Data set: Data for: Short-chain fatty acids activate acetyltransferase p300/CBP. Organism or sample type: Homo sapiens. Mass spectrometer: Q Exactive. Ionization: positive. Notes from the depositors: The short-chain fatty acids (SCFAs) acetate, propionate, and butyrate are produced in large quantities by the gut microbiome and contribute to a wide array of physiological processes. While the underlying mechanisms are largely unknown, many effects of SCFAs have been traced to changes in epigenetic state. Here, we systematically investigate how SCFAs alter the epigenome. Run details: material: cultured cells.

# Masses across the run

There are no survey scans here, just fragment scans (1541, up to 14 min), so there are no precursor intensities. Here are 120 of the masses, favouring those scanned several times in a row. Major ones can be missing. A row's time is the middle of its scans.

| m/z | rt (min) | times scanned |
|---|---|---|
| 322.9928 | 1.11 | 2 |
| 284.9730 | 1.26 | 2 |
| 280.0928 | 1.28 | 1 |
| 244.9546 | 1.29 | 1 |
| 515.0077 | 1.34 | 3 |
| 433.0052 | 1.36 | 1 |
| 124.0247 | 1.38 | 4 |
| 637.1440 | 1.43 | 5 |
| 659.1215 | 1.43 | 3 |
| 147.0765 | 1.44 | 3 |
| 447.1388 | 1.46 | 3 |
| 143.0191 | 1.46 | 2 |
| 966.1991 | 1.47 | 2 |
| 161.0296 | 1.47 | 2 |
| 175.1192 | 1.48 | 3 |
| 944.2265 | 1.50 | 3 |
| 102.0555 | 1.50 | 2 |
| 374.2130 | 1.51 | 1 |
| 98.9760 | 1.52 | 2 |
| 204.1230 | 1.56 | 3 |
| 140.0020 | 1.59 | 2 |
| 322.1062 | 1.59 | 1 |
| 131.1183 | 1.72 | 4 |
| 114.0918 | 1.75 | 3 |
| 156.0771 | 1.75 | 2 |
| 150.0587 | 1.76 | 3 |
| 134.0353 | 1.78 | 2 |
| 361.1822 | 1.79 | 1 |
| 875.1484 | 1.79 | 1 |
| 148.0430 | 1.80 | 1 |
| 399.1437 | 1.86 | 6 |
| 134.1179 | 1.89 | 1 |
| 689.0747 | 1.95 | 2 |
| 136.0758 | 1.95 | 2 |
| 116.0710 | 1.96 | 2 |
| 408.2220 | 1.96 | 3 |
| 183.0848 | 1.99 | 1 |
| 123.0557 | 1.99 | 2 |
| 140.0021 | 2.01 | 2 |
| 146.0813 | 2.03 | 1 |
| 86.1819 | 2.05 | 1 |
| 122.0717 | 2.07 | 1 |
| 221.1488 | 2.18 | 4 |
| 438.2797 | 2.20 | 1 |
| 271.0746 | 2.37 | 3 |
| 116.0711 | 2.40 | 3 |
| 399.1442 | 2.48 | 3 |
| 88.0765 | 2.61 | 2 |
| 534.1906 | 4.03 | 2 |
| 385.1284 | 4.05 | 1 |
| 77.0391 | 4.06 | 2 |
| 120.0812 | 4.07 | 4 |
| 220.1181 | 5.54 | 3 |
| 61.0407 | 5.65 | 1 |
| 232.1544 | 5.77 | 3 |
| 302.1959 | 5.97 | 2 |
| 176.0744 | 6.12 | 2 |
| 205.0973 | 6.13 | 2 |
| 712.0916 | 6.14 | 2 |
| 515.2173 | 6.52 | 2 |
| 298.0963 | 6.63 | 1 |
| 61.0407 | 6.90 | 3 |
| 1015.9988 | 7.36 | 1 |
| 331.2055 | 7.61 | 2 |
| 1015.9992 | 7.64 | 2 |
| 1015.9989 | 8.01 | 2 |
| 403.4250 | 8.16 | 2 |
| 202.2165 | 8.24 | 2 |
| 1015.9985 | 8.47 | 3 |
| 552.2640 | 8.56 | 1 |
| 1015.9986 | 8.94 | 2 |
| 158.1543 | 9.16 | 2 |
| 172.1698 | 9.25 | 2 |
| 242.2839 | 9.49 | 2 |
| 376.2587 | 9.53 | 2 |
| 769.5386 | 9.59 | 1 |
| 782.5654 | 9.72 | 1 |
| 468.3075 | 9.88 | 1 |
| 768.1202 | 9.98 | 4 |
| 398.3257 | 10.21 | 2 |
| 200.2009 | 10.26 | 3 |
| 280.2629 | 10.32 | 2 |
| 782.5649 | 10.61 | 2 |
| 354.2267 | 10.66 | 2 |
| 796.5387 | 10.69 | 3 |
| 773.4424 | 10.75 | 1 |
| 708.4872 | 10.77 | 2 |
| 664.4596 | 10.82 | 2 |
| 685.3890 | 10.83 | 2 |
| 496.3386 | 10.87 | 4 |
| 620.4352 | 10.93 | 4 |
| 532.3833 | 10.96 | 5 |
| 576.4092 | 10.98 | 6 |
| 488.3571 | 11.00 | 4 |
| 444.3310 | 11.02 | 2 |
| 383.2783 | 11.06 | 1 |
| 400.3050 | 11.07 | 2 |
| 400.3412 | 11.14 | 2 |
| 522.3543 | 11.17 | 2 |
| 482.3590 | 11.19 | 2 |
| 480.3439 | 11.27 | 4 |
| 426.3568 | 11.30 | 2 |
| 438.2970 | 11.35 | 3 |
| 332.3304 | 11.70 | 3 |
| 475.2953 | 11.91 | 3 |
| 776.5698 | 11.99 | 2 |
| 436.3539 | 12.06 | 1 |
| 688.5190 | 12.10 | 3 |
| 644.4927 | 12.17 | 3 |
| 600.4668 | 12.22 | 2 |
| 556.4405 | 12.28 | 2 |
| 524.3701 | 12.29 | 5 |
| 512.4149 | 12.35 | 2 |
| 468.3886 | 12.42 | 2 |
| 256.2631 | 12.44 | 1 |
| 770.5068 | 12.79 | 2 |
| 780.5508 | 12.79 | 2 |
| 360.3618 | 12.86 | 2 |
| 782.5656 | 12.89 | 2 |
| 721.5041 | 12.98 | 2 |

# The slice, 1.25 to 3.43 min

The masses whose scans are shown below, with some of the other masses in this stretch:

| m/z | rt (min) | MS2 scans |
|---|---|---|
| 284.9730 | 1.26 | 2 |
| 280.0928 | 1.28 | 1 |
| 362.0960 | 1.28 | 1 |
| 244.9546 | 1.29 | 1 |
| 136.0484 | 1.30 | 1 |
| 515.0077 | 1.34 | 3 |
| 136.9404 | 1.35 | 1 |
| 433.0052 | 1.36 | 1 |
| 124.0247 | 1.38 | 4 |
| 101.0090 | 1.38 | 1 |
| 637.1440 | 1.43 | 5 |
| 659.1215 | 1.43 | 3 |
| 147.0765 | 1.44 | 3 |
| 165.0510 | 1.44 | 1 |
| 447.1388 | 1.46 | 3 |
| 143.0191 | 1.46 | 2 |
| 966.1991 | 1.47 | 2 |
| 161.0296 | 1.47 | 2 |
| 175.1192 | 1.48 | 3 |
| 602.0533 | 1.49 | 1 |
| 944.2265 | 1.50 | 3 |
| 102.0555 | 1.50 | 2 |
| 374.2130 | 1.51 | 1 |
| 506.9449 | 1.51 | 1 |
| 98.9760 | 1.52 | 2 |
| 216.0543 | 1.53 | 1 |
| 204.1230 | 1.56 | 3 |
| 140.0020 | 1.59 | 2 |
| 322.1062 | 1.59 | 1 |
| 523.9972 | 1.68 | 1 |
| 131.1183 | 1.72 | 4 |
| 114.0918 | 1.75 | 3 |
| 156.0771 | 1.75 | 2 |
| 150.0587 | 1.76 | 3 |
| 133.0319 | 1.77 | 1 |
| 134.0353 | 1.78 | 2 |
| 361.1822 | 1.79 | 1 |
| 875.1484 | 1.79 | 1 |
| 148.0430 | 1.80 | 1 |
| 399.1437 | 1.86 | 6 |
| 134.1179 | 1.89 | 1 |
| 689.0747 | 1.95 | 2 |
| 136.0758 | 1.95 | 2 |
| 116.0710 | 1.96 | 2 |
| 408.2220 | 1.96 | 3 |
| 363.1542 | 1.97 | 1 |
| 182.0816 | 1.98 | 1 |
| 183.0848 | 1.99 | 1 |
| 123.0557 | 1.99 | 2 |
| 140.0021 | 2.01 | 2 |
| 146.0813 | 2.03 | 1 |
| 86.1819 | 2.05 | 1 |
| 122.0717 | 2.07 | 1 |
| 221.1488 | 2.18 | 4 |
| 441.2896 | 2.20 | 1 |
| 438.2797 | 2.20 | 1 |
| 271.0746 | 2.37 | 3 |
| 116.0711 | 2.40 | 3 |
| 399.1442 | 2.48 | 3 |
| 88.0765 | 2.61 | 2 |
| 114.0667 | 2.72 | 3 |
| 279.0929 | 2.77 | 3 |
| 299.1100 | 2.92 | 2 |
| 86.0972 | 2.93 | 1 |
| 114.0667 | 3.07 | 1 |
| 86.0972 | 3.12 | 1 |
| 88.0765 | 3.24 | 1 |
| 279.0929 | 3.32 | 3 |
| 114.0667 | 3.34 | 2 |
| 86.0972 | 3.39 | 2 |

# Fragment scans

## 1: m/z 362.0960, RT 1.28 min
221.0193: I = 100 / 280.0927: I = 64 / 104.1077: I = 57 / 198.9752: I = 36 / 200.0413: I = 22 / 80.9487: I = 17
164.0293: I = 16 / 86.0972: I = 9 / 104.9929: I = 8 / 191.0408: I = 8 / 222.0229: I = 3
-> By mass alone: 104.1077 C5H14NO+, 86.0972 C5H12N+. Commonly read as 104.1077 (choline), though other structures fit. Formula candidates: C14H17N3NaO7+, score 0.12.

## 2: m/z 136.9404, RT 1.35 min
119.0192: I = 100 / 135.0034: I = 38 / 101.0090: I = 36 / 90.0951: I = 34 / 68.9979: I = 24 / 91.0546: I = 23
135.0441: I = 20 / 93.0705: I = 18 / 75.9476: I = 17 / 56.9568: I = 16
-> Not annotated.

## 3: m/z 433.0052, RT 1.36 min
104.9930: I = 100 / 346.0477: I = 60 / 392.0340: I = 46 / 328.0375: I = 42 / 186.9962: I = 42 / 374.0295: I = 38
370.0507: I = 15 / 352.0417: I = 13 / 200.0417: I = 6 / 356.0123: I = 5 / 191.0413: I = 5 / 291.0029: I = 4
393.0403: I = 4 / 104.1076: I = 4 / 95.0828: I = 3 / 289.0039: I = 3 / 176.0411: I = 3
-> Likely salt cluster ion: C10H15O10Na6+.

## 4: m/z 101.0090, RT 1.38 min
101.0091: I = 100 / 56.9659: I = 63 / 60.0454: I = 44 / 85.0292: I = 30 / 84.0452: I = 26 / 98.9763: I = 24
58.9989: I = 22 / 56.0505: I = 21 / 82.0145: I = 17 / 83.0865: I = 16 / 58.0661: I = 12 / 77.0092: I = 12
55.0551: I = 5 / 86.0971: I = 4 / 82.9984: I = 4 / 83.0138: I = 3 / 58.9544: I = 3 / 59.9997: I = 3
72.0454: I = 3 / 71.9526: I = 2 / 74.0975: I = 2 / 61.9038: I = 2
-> Losses from the precursor: C2H2O to 58.9989.

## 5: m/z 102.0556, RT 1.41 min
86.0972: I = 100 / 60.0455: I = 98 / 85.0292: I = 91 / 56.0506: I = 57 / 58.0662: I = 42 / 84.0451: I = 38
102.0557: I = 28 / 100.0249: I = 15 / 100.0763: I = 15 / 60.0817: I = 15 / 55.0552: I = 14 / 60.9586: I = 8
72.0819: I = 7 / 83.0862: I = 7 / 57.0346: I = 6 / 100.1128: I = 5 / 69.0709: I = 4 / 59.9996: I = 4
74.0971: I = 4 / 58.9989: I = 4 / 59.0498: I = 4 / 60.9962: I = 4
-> Losses from the precursor: NH3 to 85.0292, C2H2O to 60.0455, CO2 to 58.0662, CH2O2 to 56.0506. Ion formula C4H8NO2+; adduct and structure open.

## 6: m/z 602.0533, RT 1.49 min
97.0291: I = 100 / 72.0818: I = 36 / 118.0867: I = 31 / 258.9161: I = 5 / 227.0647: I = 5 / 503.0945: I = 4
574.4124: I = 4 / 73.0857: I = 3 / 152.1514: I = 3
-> By mass alone: 118.0867 C5H12NO2+, 72.0818 C4H10N+.

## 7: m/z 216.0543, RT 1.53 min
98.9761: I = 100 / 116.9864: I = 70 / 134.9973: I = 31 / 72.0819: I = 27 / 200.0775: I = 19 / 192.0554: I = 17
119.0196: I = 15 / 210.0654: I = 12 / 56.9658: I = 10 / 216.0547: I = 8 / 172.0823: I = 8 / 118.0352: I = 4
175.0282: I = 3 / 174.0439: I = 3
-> Likely calcium adduct ion: CaC7H14NO4+.

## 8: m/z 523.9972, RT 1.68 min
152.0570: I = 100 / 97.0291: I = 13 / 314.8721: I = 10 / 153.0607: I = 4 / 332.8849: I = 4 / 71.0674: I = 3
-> [M+H]+ of C10H16N5O14P3; a weak lead is Guanosine triphosphate, Nc1nc2c(ncn2C2OC(COP(=O)(O)OP(=O)(O)OP(=O)(O)O)C(O)C2O)c(=O)[nH]1 or something close to it.
Candidates for C10H16N5O14P3 [M+H]+, with the chance of each:
0.17 Guanosine triphosphate, Nc1nc2c(ncn2C2OC(COP(=O)(O)OP(=O)(O)OP(=O)(O)O)C(O)C2O)c(=O)[nH]1
0.07 8-hydroxy-ATP, Nc1ncnc2c1nc(O)n2C1OC(COP(=O)(O)OP(=O)(O)OP(=O)(O)O)C(O)C1O
0.06 Nc1ncnc2c1N1OC1N2C1OC(COP(=O)(O)OP(=O)(O)OP(=O)(O)O)C(O)C1O
0.04 N=c1nc(O)c2ncn(C3OC(COP(=O)(O)OP(=O)(O)O)C(OP(=O)(O)O)C3O)c2[nH]1
0.66 other

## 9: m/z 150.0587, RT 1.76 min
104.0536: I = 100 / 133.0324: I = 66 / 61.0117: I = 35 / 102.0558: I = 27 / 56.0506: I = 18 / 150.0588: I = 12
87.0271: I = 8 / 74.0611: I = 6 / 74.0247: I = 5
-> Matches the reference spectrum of Methionine. Formula C5H11NO2S, ion [M+H]+, structure CSCCC(N)C(=O)O.

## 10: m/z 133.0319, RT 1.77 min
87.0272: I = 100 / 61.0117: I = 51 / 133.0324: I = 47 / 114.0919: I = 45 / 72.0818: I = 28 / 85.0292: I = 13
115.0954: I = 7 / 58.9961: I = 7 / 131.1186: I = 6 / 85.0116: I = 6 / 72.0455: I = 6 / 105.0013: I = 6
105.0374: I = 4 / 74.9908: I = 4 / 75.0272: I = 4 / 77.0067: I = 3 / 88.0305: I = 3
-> Appears at about the same time as scan 9, and together they fit one molecule, C5H11NO2S, as [M+H]+ there and [M+H-NH3]+ here. That would make the ion C5H9O2S+.
Candidates for C5H8O2S [M+H]+, with the chance of each:
0.42 3-methylsulfanyloxolan-2-one, CSC1CCOC1=O
0.58 other

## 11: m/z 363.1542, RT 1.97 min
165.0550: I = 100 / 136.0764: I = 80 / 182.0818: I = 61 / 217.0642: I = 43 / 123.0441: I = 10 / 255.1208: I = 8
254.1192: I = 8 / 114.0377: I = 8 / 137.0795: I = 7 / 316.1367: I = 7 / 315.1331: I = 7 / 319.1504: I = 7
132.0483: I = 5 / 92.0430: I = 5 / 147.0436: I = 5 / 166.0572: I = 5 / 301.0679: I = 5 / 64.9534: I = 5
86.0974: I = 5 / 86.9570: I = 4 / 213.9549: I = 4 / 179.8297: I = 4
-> [2M+H]+ of C9H11NO3, probably Tyrosine, NC(Cc1ccc(O)cc1)C(=O)O. Class: Carboxylic acids and derivatives. Another ion of the same compound would help confirm this.

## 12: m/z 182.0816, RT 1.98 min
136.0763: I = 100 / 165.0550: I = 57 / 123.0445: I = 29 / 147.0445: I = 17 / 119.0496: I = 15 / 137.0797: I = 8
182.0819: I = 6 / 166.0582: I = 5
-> Elutes with scan 11, and the two masses fit one molecule, C9H11NO3, as [2M+H]+ there and [M+H]+ here. Tyrosine, C9H11NO3, [M+H]+, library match (level 2). SMILES c1cc(O)ccc1CC(N)C(=O)O

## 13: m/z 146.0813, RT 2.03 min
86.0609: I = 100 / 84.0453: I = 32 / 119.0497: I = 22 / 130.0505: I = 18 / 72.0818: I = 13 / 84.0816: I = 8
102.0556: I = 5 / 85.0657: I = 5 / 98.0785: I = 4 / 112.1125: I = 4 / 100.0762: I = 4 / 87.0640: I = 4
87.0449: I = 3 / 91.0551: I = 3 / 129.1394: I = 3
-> Losses from the precursor: C2H4O2 to 86.0609, C2H2O3 to 72.0818. [M+H]+ of C6H11NO3, probably 4-acetamidobutanoate, CC(=O)NCCCC(=O)O. Class: Carboxylic acids and derivatives.
Candidates for C6H11NO3 [M+H]+, with the chance of each:
0.79 4-acetamidobutanoate, CC(=O)NCCCC(=O)O
0.21 other

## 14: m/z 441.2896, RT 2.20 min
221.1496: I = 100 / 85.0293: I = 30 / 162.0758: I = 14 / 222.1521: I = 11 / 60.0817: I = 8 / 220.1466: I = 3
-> Possibly a dimer of the ion at 221.1496. By mass alone: 85.0293 C4H5O2+, 60.0817 C3H10N+. Commonly read as 85.0293 (the acylcarnitine marker), though other structures fit.

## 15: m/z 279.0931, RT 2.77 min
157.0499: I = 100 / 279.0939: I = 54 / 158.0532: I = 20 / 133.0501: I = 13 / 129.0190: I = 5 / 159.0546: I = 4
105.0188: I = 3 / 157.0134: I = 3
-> Best ion formula, uncertain: C18H16OP+. Much of the strong signal is not assigned to this ion.

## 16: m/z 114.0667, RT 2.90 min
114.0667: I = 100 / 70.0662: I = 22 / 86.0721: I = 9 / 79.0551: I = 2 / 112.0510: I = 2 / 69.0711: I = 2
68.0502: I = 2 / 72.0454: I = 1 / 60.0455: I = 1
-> Losses from the precursor: CO to 86.0721. Ion formula C4H8N3O+; adduct and structure open.

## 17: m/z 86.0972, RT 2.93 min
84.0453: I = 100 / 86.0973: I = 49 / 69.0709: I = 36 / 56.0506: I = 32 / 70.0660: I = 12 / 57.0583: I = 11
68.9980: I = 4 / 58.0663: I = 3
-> Losses from the precursor: NH3 to 69.0709. By mass alone: 70.0660 C4H8N+, 69.0709 C5H9+, 56.0506 C3H6N+.

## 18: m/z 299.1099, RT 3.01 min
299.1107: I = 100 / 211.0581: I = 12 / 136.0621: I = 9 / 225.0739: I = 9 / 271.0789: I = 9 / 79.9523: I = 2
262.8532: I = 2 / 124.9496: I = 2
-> Losses from the precursor: C2H4 to 271.0789. [M+Na]+ of C12H20O7, probably Triethyl citrate, CCOC(=O)CC(O)(CC(=O)OCC)C(=O)OCC. Class: Carboxylic acids and derivatives.
Candidates for C12H20O7 [M+Na]+, with the chance of each:
0.86 Triethyl citrate, CCOC(=O)CC(O)(CC(=O)OCC)C(=O)OCC
0.14 other

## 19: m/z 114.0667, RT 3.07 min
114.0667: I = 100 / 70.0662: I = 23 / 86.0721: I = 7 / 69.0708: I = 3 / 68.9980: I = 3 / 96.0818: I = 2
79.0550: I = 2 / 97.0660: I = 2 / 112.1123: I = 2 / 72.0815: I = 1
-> Losses from the precursor: CO to 86.0721. Ion formula C4H8N3O+; adduct and structure open. This scan alone may not settle the call.

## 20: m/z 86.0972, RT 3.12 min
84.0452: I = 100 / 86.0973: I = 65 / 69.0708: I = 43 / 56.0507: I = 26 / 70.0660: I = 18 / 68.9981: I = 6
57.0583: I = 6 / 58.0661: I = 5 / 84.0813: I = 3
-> Losses from the precursor: NH3 to 69.0708. By mass alone: 70.0660 C4H8N+, 69.0708 C5H9+, 58.0661 C3H8N+, 56.0507 C3H6N+. Commonly read as 70.0660 (proline immonium), though other structures fit.

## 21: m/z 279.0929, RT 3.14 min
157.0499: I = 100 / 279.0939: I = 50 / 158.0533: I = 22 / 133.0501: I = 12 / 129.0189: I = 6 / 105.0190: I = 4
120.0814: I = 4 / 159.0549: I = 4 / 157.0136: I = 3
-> Best ion formula, uncertain: C18H16OP+. Much of the strong signal is not assigned to this ion.

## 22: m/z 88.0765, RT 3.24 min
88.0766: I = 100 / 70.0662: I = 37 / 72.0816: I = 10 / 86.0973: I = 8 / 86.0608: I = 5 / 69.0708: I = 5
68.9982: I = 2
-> Losses from the precursor: H2O to 70.0662. Best ion formula, uncertain: C4H10NO+.

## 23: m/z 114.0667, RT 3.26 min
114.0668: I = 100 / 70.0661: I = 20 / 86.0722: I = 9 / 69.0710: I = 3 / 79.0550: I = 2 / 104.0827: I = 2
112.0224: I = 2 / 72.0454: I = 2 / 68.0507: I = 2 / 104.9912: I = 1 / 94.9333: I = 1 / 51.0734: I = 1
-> Losses from the precursor: CO to 86.0722. Ion formula C4H8N3O+; adduct and structure open.

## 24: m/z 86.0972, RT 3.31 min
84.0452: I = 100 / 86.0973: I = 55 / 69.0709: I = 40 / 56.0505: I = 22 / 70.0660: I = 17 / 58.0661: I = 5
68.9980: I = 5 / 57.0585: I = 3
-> Losses from the precursor: NH3 to 69.0709. By mass alone: 70.0660 C4H8N+, 69.0709 C5H9+, 58.0661 C3H8N+, 56.0505 C3H6N+. Commonly read as 70.0660 (proline immonium), though other structures fit.

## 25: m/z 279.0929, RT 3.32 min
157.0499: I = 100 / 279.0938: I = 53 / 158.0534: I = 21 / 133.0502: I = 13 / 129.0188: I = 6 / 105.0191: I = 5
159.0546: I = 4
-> Best ion formula, uncertain: C18H16OP+. Much of the strong signal is not assigned to this ion.

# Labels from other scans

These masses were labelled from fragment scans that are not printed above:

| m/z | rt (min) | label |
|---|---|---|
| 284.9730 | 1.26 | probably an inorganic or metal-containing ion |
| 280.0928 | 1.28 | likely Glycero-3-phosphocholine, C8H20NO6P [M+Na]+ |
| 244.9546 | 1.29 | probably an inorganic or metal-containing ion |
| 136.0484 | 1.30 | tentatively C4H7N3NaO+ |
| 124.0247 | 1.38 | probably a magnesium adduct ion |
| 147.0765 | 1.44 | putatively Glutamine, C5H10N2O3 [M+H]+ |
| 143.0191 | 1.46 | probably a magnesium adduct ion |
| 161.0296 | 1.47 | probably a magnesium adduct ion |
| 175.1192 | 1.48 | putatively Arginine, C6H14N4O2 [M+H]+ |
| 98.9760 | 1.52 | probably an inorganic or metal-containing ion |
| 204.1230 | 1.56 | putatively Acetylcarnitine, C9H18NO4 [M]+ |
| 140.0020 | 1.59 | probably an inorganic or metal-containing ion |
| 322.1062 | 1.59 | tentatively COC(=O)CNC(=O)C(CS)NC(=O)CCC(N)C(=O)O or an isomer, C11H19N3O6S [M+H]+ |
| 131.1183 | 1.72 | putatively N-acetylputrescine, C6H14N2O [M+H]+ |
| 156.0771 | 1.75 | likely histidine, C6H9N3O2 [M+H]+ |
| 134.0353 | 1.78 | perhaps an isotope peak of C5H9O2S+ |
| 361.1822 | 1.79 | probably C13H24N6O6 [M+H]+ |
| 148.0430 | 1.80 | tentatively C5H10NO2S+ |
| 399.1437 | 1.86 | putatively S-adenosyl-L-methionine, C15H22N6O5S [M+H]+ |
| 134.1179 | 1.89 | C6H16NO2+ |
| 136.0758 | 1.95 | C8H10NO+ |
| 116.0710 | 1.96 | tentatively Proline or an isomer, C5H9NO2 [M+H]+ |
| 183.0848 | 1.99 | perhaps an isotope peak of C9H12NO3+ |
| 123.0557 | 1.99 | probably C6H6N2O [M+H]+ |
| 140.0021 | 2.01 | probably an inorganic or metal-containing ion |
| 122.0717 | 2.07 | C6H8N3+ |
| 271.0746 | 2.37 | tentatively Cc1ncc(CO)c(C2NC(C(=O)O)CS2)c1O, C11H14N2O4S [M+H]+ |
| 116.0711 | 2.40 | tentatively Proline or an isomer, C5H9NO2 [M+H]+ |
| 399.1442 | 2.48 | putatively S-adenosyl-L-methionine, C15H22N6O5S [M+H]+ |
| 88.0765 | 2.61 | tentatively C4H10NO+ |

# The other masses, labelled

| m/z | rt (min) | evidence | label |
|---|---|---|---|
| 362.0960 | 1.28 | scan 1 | unknown |
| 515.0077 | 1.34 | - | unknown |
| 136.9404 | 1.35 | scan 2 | unknown |
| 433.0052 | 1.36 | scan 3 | probably a salt cluster ion |
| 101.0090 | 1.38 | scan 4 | unknown |
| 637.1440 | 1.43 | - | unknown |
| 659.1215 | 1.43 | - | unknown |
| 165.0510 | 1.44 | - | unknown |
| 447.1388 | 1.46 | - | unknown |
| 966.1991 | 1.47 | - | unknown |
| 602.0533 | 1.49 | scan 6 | unknown |
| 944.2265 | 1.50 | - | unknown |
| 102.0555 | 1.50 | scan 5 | C4H8NO2+ |
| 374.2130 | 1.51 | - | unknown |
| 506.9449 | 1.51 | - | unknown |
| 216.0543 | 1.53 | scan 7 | probably a calcium adduct ion |
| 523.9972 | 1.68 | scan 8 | tentatively Guanosine triphosphate or an isomer, C10H16N5O14P3 [M+H]+ |
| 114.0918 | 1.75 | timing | probably [M+H-NH3]+ of the molecule that gives 131.1183 (putatively N-acetylputrescine) |
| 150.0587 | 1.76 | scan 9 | putatively Methionine, C5H11NO2S [M+H]+ |
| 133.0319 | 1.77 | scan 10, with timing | probably [M+H-NH3]+ of the molecule that gives 150.0587 (putatively Methionine) |
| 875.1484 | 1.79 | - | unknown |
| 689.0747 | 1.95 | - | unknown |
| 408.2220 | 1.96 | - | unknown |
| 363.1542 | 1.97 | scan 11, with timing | probably [2M+H]+ of the molecule that gives 182.0816 (putatively Tyrosine) |
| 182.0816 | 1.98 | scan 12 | putatively Tyrosine, C9H11NO3 [M+H]+ |
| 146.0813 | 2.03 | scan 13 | likely 4-acetamidobutanoate, C6H11NO3 [M+H]+ |
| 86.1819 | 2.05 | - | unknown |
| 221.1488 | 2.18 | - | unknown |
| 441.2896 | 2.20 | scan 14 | unknown |
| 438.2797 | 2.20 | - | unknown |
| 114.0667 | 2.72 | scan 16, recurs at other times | probably C4H8N3O+ (perhaps background, or a peak's tail) |
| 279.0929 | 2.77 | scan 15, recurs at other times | tentatively C18H16OP+ (the spectrum may be mixed) (perhaps background, or a peak's tail) |
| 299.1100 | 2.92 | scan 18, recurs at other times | likely Triethyl citrate, C12H20O7 [M+Na]+, usually a lab contaminant (perhaps background, or a peak's tail) |
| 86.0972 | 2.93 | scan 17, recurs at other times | unknown (perhaps background, or a peak's tail) |
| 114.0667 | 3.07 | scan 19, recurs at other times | probably C4H8N3O+ (perhaps background, or a peak's tail) |
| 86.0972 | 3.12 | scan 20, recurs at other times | unknown (perhaps background, or a peak's tail) |
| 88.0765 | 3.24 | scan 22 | tentatively C4H10NO+ |
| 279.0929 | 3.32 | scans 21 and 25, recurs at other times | tentatively C18H16OP+ (the spectrum may be mixed) (perhaps background, or a peak's tail) |
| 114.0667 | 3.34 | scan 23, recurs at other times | probably C4H8N3O+ (perhaps background, or a peak's tail) |
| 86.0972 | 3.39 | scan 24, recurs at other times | unknown (perhaps background, or a peak's tail) |

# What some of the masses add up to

- At 1.72 min, 2 masses probably come from one molecule, putatively N-acetylputrescine (C6H14N2O): 131.1183 [M+H]+ and 114.0918 [M+H-NH3]+.
- At 1.76 min, 2 masses probably come from one molecule, putatively Methionine (C5H11NO2S): 150.0587 [M+H]+ and 133.0319 [M+H-NH3]+.
- At 1.98 min, 2 masses probably come from one molecule, putatively Tyrosine (C9H11NO3): 182.0816 [M+H]+ and 363.1542 [2M+H]+.